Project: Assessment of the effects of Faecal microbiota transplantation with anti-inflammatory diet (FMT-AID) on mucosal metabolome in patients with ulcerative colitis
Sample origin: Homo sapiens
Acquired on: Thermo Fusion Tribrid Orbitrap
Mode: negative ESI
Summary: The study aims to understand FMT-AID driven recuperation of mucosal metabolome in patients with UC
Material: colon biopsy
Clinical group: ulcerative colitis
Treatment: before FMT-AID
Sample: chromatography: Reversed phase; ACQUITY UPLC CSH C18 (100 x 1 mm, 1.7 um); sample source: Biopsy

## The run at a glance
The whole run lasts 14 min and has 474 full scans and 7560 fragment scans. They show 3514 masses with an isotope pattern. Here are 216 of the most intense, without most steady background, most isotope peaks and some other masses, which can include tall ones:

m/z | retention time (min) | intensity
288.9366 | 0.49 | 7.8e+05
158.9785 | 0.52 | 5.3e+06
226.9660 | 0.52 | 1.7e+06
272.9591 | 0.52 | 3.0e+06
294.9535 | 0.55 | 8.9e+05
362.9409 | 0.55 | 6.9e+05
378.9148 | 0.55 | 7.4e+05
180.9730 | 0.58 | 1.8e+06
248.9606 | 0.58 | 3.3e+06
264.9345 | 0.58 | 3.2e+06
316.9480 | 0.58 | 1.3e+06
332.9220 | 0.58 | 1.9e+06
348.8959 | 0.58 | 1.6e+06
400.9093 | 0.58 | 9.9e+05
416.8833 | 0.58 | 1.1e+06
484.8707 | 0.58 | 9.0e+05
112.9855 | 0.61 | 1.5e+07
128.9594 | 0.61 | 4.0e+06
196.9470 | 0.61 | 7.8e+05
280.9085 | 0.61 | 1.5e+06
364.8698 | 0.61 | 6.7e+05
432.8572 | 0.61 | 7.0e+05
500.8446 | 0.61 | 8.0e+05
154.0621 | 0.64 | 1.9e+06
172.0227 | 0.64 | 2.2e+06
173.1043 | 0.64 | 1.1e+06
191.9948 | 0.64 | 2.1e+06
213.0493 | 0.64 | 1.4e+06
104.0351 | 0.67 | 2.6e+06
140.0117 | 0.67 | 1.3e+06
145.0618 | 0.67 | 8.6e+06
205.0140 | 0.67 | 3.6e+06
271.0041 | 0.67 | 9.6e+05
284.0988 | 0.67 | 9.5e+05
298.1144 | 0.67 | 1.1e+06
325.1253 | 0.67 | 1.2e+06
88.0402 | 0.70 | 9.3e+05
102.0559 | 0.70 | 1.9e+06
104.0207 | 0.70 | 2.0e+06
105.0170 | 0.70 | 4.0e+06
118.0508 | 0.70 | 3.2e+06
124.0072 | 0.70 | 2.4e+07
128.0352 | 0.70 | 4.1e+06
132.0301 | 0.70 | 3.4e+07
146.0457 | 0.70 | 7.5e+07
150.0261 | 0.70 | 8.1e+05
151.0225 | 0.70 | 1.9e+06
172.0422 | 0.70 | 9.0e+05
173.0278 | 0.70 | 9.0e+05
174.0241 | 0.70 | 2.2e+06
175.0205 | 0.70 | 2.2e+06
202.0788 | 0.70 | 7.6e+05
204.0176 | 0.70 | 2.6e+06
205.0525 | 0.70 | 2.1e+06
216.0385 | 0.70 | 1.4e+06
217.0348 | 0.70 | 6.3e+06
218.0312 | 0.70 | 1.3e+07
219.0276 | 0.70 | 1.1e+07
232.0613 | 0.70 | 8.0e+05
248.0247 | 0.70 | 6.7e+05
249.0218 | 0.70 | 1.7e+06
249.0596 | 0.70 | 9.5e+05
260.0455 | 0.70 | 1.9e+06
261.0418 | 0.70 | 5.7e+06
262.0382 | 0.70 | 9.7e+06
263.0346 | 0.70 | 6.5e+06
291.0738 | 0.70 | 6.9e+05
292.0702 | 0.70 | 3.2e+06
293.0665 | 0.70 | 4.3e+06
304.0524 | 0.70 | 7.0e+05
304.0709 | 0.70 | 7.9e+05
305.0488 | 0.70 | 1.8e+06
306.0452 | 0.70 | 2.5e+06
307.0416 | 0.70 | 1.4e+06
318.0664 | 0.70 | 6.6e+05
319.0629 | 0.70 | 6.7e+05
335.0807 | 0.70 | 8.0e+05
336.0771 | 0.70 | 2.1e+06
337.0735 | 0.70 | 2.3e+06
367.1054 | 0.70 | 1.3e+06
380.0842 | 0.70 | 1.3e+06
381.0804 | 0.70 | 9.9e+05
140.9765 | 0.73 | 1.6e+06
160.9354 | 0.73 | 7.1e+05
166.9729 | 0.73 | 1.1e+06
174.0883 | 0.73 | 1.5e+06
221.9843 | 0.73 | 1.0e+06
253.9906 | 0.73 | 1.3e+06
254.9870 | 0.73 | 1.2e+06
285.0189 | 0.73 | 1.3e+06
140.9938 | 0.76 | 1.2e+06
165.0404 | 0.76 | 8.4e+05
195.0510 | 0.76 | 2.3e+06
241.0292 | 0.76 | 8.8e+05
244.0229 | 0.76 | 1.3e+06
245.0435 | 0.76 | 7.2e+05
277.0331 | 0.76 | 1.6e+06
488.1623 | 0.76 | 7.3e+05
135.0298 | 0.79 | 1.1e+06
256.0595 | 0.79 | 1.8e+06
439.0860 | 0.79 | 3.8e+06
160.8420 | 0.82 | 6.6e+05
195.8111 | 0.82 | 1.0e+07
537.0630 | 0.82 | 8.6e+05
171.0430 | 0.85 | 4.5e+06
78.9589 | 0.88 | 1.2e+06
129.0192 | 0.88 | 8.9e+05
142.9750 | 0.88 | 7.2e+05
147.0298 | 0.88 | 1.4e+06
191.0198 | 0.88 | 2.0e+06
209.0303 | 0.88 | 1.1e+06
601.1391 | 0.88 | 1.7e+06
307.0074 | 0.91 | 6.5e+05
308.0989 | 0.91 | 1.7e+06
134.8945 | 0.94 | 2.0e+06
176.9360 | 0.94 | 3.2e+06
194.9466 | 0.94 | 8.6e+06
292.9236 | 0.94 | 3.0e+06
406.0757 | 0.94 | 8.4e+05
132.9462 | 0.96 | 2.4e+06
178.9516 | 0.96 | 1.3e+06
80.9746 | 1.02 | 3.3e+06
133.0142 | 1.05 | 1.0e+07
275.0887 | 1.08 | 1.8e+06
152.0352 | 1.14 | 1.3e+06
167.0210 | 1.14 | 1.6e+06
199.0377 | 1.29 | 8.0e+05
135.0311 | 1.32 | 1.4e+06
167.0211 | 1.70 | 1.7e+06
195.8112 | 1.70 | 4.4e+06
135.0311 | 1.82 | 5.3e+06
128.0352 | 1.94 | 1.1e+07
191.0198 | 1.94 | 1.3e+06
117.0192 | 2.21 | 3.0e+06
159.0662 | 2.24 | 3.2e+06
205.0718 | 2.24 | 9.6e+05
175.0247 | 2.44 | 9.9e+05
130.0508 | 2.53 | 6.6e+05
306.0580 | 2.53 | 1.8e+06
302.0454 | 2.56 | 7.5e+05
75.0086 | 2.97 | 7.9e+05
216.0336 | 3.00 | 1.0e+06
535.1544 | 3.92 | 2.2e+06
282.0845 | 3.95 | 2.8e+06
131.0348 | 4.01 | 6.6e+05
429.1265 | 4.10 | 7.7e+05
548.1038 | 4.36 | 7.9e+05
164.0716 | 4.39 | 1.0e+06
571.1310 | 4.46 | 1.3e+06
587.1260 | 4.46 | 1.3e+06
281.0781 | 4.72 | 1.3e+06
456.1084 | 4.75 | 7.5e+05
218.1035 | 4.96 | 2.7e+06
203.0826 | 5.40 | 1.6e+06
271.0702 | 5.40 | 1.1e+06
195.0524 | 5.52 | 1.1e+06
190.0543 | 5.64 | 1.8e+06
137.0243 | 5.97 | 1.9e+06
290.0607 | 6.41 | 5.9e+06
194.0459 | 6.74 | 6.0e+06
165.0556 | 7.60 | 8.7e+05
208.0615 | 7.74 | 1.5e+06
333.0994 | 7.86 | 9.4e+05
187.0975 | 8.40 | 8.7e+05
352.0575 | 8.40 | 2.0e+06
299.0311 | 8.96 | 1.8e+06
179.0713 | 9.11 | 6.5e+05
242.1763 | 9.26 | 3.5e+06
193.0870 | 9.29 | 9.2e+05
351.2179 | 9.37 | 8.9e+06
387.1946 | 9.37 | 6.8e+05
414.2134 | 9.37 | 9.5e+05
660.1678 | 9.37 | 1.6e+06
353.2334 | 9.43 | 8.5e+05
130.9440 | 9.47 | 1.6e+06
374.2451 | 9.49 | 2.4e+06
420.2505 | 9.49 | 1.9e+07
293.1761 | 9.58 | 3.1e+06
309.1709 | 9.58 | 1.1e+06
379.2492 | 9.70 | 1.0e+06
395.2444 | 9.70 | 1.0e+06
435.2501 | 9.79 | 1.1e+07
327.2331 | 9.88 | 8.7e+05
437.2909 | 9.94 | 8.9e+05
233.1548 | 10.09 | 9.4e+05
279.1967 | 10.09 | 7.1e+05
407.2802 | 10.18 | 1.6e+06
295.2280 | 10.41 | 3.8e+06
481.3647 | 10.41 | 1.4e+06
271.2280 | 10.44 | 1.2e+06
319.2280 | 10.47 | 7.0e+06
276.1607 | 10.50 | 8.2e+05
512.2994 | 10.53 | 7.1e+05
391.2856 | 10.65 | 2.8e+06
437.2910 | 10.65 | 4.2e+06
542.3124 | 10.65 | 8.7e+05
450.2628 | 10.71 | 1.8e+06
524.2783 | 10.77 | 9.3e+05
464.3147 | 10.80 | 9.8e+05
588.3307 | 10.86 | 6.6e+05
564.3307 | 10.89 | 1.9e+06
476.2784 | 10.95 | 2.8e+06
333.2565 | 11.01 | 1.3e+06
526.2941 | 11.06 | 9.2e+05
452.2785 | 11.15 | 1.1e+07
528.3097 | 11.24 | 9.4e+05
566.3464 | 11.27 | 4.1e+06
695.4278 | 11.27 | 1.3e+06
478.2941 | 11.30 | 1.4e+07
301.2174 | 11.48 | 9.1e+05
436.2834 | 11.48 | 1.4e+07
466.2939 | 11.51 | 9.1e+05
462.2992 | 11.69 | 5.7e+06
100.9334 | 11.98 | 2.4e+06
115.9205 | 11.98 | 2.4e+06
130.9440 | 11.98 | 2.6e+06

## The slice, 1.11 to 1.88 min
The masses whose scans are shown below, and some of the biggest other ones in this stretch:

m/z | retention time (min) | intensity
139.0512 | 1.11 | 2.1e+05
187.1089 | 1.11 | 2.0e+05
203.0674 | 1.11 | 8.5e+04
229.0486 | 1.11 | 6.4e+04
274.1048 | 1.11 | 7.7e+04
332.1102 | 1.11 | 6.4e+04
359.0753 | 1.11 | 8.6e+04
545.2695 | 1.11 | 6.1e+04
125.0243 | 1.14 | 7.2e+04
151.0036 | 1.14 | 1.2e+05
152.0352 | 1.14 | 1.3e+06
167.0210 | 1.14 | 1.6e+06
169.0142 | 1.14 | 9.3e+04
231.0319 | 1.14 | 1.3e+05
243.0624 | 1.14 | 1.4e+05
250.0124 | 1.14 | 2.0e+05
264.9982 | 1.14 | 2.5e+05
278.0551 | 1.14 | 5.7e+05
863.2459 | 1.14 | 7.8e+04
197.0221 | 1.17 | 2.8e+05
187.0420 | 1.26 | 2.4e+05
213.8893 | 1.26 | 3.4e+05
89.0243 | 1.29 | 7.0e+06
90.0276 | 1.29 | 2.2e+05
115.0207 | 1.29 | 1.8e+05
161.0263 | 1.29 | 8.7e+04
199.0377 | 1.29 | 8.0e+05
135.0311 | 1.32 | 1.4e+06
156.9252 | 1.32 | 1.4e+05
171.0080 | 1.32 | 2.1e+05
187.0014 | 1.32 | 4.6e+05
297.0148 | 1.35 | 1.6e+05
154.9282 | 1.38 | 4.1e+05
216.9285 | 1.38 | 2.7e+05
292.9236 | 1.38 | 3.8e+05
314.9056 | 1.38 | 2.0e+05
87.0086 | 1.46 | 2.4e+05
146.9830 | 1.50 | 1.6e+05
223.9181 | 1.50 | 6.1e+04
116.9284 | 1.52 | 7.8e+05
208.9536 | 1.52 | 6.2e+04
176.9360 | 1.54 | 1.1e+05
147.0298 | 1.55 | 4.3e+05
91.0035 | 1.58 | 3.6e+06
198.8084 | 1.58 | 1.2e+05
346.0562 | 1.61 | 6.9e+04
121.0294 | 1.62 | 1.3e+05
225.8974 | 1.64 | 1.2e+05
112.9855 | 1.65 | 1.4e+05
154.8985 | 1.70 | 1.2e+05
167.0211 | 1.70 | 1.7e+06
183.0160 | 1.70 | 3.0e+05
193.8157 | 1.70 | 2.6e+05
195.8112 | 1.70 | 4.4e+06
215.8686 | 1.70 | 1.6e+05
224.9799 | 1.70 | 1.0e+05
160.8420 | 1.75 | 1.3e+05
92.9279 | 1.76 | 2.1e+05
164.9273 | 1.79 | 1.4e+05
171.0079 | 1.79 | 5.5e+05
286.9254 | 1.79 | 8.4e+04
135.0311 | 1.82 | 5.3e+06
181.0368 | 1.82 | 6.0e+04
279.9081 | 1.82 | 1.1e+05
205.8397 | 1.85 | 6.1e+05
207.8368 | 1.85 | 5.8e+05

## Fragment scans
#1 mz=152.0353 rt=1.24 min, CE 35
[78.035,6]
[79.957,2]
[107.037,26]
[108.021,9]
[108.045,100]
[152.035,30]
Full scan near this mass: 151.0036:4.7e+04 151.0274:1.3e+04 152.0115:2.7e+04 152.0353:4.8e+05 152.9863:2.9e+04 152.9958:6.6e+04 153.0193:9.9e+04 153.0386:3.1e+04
C7H6NO3-; most likely C7H7NO3 as [M-H]-. No structure assigned. (p = 0.99). Likely class: Benzene and substituted derivatives.
Annotated peaks:
- 152.035: C7H6NO3- (precursor)
- 108.045: C6H6NO- (CO2 lost)
- 107.037: C6H5NO-•
- 78.035: C5H4N- (C2H2O3 lost)
Chance of each structure for C7H7NO3 [M-H]-:
- 5-Aminosalicylic acid, Nc1ccc(O)c(C(=O)O)c1 0.23
- 2-Amino-5-hydroxybenzoic acid, Nc1ccc(O)cc1C(=O)O 0.14
- none of these 0.63

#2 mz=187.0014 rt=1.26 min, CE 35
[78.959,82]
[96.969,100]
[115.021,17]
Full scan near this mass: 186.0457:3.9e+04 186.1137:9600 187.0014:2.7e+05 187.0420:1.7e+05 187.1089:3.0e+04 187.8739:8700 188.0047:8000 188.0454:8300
C3H8O7P-; most likely C3H9O7P as [M-H]-. No structure assigned. (p = 0.99). Likely class: Organic phosphoric acids and derivatives.
Annotated peaks:
- 96.969: H2O4P- (C3H6O3 lost)
- 78.959: O3P-
Chance of each structure for C3H9O7P [M-H]-:
- [(2R)-2,3,3-trihydroxypropyl] dihydrogen phosphate, O=P(O)(O)OCC(O)C(O)O 0.32
- 1,2,3-trihydroxypropyl dihydrogen phosphate, O=P(O)(O)OC(O)C(O)CO 0.11
- 2,2,3-trihydroxypropyl dihydrogen phosphate, O=P(O)(O)OCC(O)(O)CO 0.06
- CC(O)C(O)(O)OP(=O)(O)O (in silico) 0.03
- none of these 0.48

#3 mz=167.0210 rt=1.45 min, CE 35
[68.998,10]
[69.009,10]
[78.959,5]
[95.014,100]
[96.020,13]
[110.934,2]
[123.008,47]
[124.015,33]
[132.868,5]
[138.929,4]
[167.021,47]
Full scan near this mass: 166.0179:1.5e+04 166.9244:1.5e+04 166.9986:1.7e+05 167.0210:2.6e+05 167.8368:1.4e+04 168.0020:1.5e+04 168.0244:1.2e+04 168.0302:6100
Ion formula C5H3N4O3-; adduct and structure open.

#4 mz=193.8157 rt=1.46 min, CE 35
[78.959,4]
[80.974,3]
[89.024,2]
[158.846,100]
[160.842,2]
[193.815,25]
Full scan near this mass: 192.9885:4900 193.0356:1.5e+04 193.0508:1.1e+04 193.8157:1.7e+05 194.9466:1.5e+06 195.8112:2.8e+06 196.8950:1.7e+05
Likely inorganic or metal-containing ion. This scan alone may not settle the call. (p = 0.78)

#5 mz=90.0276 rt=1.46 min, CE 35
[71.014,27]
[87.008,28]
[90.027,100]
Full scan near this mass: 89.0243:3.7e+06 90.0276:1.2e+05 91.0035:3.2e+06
Ion formula C3H5O3-; adduct and structure open. What was isolated is the M+1 isotope of that ion.

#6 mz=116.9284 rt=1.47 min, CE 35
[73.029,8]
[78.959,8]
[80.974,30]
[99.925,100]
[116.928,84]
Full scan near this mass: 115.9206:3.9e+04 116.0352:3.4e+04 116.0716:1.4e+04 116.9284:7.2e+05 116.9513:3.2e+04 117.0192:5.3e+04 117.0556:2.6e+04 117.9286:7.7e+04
Likely inorganic or metal-containing ion. (p = 0.80)

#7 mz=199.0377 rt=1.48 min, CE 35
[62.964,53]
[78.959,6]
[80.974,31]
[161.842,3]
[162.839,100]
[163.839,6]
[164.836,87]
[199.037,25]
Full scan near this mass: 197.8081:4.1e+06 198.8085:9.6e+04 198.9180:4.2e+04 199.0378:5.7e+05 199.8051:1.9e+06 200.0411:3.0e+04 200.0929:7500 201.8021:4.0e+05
C5H12O6P-; most likely C5H13O6P as [M-H]-. No structure assigned. Some main peaks are unassigned, so the spectrum may be mixed.

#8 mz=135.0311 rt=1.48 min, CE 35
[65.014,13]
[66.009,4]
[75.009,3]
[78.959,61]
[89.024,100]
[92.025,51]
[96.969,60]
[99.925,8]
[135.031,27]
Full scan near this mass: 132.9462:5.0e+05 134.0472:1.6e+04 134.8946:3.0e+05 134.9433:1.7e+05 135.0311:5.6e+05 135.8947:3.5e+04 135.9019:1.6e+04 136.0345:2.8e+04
Ion formula C5H3N4O-; adduct and structure open. This scan alone may not settle the call.

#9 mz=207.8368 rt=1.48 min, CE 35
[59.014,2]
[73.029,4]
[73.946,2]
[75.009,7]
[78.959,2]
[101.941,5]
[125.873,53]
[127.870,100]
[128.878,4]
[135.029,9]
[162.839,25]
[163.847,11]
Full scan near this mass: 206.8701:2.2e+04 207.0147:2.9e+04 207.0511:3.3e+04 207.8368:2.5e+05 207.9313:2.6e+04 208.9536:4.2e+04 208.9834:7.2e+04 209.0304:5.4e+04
Likely inorganic or metal-containing ion. (p = 0.80)

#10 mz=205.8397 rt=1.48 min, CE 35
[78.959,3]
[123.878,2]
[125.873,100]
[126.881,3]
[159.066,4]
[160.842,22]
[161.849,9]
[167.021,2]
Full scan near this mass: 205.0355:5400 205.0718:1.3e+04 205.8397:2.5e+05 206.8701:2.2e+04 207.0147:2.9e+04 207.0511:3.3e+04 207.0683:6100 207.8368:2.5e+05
Likely inorganic or metal-containing ion. (p = 0.80)

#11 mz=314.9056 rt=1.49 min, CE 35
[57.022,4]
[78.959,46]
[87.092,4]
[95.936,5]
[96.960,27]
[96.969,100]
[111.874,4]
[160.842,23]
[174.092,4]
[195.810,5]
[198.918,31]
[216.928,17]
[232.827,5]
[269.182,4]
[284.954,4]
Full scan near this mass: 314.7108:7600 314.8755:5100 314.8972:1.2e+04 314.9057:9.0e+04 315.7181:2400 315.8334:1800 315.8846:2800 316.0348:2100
Likely inorganic or metal-containing ion. (p = 0.80)

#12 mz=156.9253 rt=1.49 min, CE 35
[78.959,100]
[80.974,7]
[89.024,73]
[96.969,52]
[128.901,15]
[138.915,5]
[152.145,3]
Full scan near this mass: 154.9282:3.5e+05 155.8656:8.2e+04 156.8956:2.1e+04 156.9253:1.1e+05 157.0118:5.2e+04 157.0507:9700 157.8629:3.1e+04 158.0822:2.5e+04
Likely inorganic or metal-containing ion. (p = 0.80)

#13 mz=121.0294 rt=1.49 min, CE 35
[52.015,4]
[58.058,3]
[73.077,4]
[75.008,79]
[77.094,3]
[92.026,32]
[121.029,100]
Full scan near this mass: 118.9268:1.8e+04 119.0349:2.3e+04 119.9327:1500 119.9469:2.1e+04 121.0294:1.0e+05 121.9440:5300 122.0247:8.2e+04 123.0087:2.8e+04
C7H5O2-; most likely C7H6O2 as [M-H]-. No structure assigned.

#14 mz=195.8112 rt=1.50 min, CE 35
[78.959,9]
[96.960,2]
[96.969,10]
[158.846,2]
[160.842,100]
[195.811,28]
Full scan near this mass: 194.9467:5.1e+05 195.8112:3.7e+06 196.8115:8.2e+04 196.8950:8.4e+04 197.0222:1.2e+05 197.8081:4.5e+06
Likely inorganic or metal-containing ion. (p = 0.80)

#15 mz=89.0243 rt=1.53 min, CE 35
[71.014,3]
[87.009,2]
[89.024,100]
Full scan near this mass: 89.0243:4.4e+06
[M-H]- of C3H6O3; best candidate, uncertain: Lactic acid, CC(O)C(=O)O. This scan alone may not settle the call. (p = 0.67).
Annotated peaks:
- 89.024: C3H5O3- (precursor)
- 71.014: C3H3O2- (H2O lost)
Chance of each structure for C3H6O3 [M-H]-:
- Lactic acid, CC(O)C(=O)O 0.67
- Dihydroxyacetone, O=C(CO)CO 0.07
- none of these 0.26

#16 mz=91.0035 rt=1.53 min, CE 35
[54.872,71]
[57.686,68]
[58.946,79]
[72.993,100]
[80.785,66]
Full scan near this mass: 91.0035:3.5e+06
Ion formula C2H3O4-; adduct and structure open. This scan alone may not settle the call. Some main peaks are unassigned, so the spectrum may be mixed.

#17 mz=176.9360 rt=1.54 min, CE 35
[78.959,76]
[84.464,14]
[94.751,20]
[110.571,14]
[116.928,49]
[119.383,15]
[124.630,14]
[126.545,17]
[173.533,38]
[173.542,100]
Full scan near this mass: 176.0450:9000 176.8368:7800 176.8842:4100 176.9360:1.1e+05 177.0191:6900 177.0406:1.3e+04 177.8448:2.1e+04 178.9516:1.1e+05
Likely inorganic or metal-containing ion. This scan alone may not settle the call. (p = 0.78)

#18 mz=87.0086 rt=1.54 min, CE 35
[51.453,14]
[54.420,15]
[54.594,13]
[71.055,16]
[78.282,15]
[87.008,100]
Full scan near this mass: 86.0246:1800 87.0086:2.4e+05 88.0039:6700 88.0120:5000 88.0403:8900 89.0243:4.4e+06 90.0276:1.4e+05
Ion formula probably C3H3O3-. Another ion of the same compound would help confirm this.

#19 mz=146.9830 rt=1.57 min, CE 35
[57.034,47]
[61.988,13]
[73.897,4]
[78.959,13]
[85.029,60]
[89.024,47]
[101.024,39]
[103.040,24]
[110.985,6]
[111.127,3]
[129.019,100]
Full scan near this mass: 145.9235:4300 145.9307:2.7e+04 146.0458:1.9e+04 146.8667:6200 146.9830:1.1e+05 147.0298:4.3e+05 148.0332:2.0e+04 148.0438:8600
Unassigned. The spectrum may be mixed.

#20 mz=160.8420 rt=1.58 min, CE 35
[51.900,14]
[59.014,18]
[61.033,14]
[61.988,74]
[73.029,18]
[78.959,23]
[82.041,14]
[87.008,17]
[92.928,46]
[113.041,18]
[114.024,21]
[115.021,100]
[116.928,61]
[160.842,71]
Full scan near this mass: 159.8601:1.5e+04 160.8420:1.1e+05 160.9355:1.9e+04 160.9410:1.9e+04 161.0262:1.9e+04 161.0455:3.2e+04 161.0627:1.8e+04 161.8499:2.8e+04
Unassigned. The spectrum may be mixed.

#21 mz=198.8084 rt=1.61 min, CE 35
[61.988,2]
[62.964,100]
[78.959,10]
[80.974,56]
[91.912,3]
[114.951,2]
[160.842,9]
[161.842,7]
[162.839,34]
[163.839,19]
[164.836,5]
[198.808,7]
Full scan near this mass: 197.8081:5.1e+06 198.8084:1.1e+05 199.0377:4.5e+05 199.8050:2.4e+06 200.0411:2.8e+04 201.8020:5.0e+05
Likely inorganic or metal-containing ion. (p = 0.80) The spectrum may be mixed.

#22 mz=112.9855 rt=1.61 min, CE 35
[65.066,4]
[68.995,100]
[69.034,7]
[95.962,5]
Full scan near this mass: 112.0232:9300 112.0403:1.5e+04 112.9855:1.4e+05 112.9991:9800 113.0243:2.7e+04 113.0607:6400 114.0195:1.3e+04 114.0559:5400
[M-H]- of C2HF3O2, probably Trifluoroacetic acid, O=C(O)C(F)(F)F. (p = 0.80). Likely class: Carboxylic acids and derivatives.
Annotated peaks:
- 68.995: CF3- (CO2 lost)
Chance of each structure for C2HF3O2 [M-H]-:
- Trifluoroacetic acid, O=C(O)C(F)(F)F 0.80
- none of these 0.20

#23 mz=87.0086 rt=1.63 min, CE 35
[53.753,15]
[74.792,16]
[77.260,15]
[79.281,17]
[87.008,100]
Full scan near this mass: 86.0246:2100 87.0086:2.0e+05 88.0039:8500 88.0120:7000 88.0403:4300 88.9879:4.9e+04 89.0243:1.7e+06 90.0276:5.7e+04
Ion formula probably C3H3O3-. Another ion of the same compound would help confirm this.

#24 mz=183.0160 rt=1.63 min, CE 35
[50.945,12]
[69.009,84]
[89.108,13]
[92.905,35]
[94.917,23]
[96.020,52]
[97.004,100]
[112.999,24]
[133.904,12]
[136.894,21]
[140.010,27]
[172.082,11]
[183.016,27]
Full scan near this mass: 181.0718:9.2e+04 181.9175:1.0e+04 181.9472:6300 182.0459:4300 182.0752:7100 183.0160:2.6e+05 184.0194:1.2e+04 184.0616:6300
C5H3N4O4-; most likely C5H4N4O4 as [M-H]-. No structure assigned. (p = 0.99).
Annotated peaks:
- 183.016: C5H3N4O4- (precursor)
- 140.010: C4H2N3O3- (HNCO lost)
- 112.999: C3HN2O3- (C2H2N2O lost)
- 97.004: C3HN2O2- (C2H2N2O2 lost)
- 96.020: C3H2N3O- (C2HNO3 lost)
- 69.009: C2HN2O-
Chance of each structure for C5H4N4O4 [M-H]-:
- 5-Hydroxyisourate, O=C1N=C(O)C2(O)NC(O)=NC2=N1 0.35
- 1,3,6,8-Tetraazaspiro[4.4]nonane-2,4,7,9-tetrone, O=C1NC(=O)C2(N1)NC(=O)NC2=O 0.10
- 7-hydroxy-3,9-dihydropurine-2,6,8-trione, O=c1[nH]c(=O)c2c([nH]1)[nH]c(=O)n2O 0.08
- O=C1NC(=O)C23NC(=O)NC2(N1)O3 0.06
- NC(=O)N=C1C(=O)NC(=O)NC1=O (in silico) 0.03
- none of these 0.38

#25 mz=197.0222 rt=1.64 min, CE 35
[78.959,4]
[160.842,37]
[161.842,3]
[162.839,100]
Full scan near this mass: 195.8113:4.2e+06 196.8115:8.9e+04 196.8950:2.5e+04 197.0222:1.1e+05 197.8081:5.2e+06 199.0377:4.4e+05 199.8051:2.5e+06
Likely inorganic or metal-containing ion. (p = 0.80) The spectrum may be mixed.

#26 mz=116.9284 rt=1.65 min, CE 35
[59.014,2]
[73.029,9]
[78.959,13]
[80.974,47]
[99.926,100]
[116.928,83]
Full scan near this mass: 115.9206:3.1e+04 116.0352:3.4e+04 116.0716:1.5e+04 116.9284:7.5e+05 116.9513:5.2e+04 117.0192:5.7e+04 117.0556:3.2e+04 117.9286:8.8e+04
Likely inorganic or metal-containing ion. (p = 0.80)

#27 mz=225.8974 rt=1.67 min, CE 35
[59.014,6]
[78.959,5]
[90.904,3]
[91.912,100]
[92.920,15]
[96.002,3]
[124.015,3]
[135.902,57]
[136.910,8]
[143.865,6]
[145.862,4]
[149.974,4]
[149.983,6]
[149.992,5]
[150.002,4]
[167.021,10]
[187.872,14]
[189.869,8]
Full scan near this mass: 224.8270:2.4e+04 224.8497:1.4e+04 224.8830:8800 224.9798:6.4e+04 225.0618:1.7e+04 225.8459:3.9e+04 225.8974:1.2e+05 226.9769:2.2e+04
Likely inorganic or metal-containing ion. (p = 0.80)

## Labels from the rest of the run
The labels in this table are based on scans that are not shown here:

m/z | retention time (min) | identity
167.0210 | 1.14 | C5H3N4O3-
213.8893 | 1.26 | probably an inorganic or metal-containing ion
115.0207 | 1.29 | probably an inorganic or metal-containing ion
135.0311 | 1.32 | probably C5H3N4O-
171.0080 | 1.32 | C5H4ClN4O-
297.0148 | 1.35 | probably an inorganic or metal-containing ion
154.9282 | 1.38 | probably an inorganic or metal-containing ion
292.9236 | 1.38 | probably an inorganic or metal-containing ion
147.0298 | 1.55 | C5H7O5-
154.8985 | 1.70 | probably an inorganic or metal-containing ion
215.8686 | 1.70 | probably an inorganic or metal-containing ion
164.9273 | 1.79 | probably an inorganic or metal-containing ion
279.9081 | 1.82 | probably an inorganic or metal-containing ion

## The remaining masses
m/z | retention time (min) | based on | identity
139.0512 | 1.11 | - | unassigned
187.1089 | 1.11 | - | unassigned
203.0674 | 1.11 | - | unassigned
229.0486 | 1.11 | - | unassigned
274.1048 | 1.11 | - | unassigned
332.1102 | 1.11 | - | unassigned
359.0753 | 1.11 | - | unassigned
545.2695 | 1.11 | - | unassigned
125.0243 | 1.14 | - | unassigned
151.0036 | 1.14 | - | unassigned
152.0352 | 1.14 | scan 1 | probably C7H7NO3 [M-H]-
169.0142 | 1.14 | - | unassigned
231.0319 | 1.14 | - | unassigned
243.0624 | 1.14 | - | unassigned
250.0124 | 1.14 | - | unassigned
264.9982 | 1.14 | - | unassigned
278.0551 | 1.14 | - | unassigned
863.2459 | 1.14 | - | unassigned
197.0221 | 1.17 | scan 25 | probably an inorganic or metal-containing ion
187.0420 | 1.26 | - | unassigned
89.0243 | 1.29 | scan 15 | tentatively Lactic acid, C3H6O3 [M-H]-
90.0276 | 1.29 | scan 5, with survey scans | probably an isotope peak of 89.0243
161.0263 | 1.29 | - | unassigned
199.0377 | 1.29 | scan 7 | probably C5H13O6P [M-H]- (the spectrum may be mixed)
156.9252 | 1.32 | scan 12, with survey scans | probably an isotope peak of 154.9282
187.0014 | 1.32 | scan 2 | probably C3H9O7P [M-H]-
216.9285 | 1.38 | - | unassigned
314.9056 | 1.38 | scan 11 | probably an inorganic or metal-containing ion
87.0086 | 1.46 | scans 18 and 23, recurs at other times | tentatively C3H3O3- (perhaps background, or a peak's tail)
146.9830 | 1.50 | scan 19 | unassigned
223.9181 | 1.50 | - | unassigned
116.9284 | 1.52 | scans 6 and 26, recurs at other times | probably an inorganic or metal-containing ion (perhaps background, or a peak's tail)
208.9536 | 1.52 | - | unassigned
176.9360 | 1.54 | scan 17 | probably an inorganic or metal-containing ion
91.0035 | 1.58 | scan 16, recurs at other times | probably C2H3O4- (the spectrum may be mixed) (perhaps background, or a peak's tail)
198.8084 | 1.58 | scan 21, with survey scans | probably an isotope peak of 195.8112
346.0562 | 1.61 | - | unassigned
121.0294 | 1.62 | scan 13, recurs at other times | probably C7H6O2 [M-H]- (perhaps background, or a peak's tail)
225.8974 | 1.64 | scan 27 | probably an inorganic or metal-containing ion
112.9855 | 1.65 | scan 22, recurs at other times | likely Trifluoroacetic acid, C2HF3O2 [M-H]-, usually a lab contaminant (perhaps background, or a peak's tail)
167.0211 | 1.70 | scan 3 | probably C5H3N4O3-
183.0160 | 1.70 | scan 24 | probably C5H4N4O4 [M-H]-
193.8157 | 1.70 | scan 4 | probably an inorganic or metal-containing ion
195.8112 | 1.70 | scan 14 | probably an inorganic or metal-containing ion
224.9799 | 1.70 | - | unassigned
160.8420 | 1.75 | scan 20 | unassigned
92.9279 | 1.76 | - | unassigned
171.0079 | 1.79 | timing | probably [M+Cl]- of the molecule that gives 135.0311 (C5H4N4O)
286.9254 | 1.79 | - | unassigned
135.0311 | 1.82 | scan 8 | probably C5H3N4O-, which with 181.0368 and 171.0079 fits [M-H]- of C5H4N4O
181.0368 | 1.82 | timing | probably [M+HCOO]- of the molecule that gives 135.0311 (C5H4N4O)
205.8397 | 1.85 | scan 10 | probably an inorganic or metal-containing ion
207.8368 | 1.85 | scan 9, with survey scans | probably an isotope peak of 205.8397

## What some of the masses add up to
- At 1.82 min, 3 masses probably come from one molecule, C5H4N4O: 135.0311 [M-H]-, 181.0368 [M+HCOO]- and 171.0079 [M+Cl]-.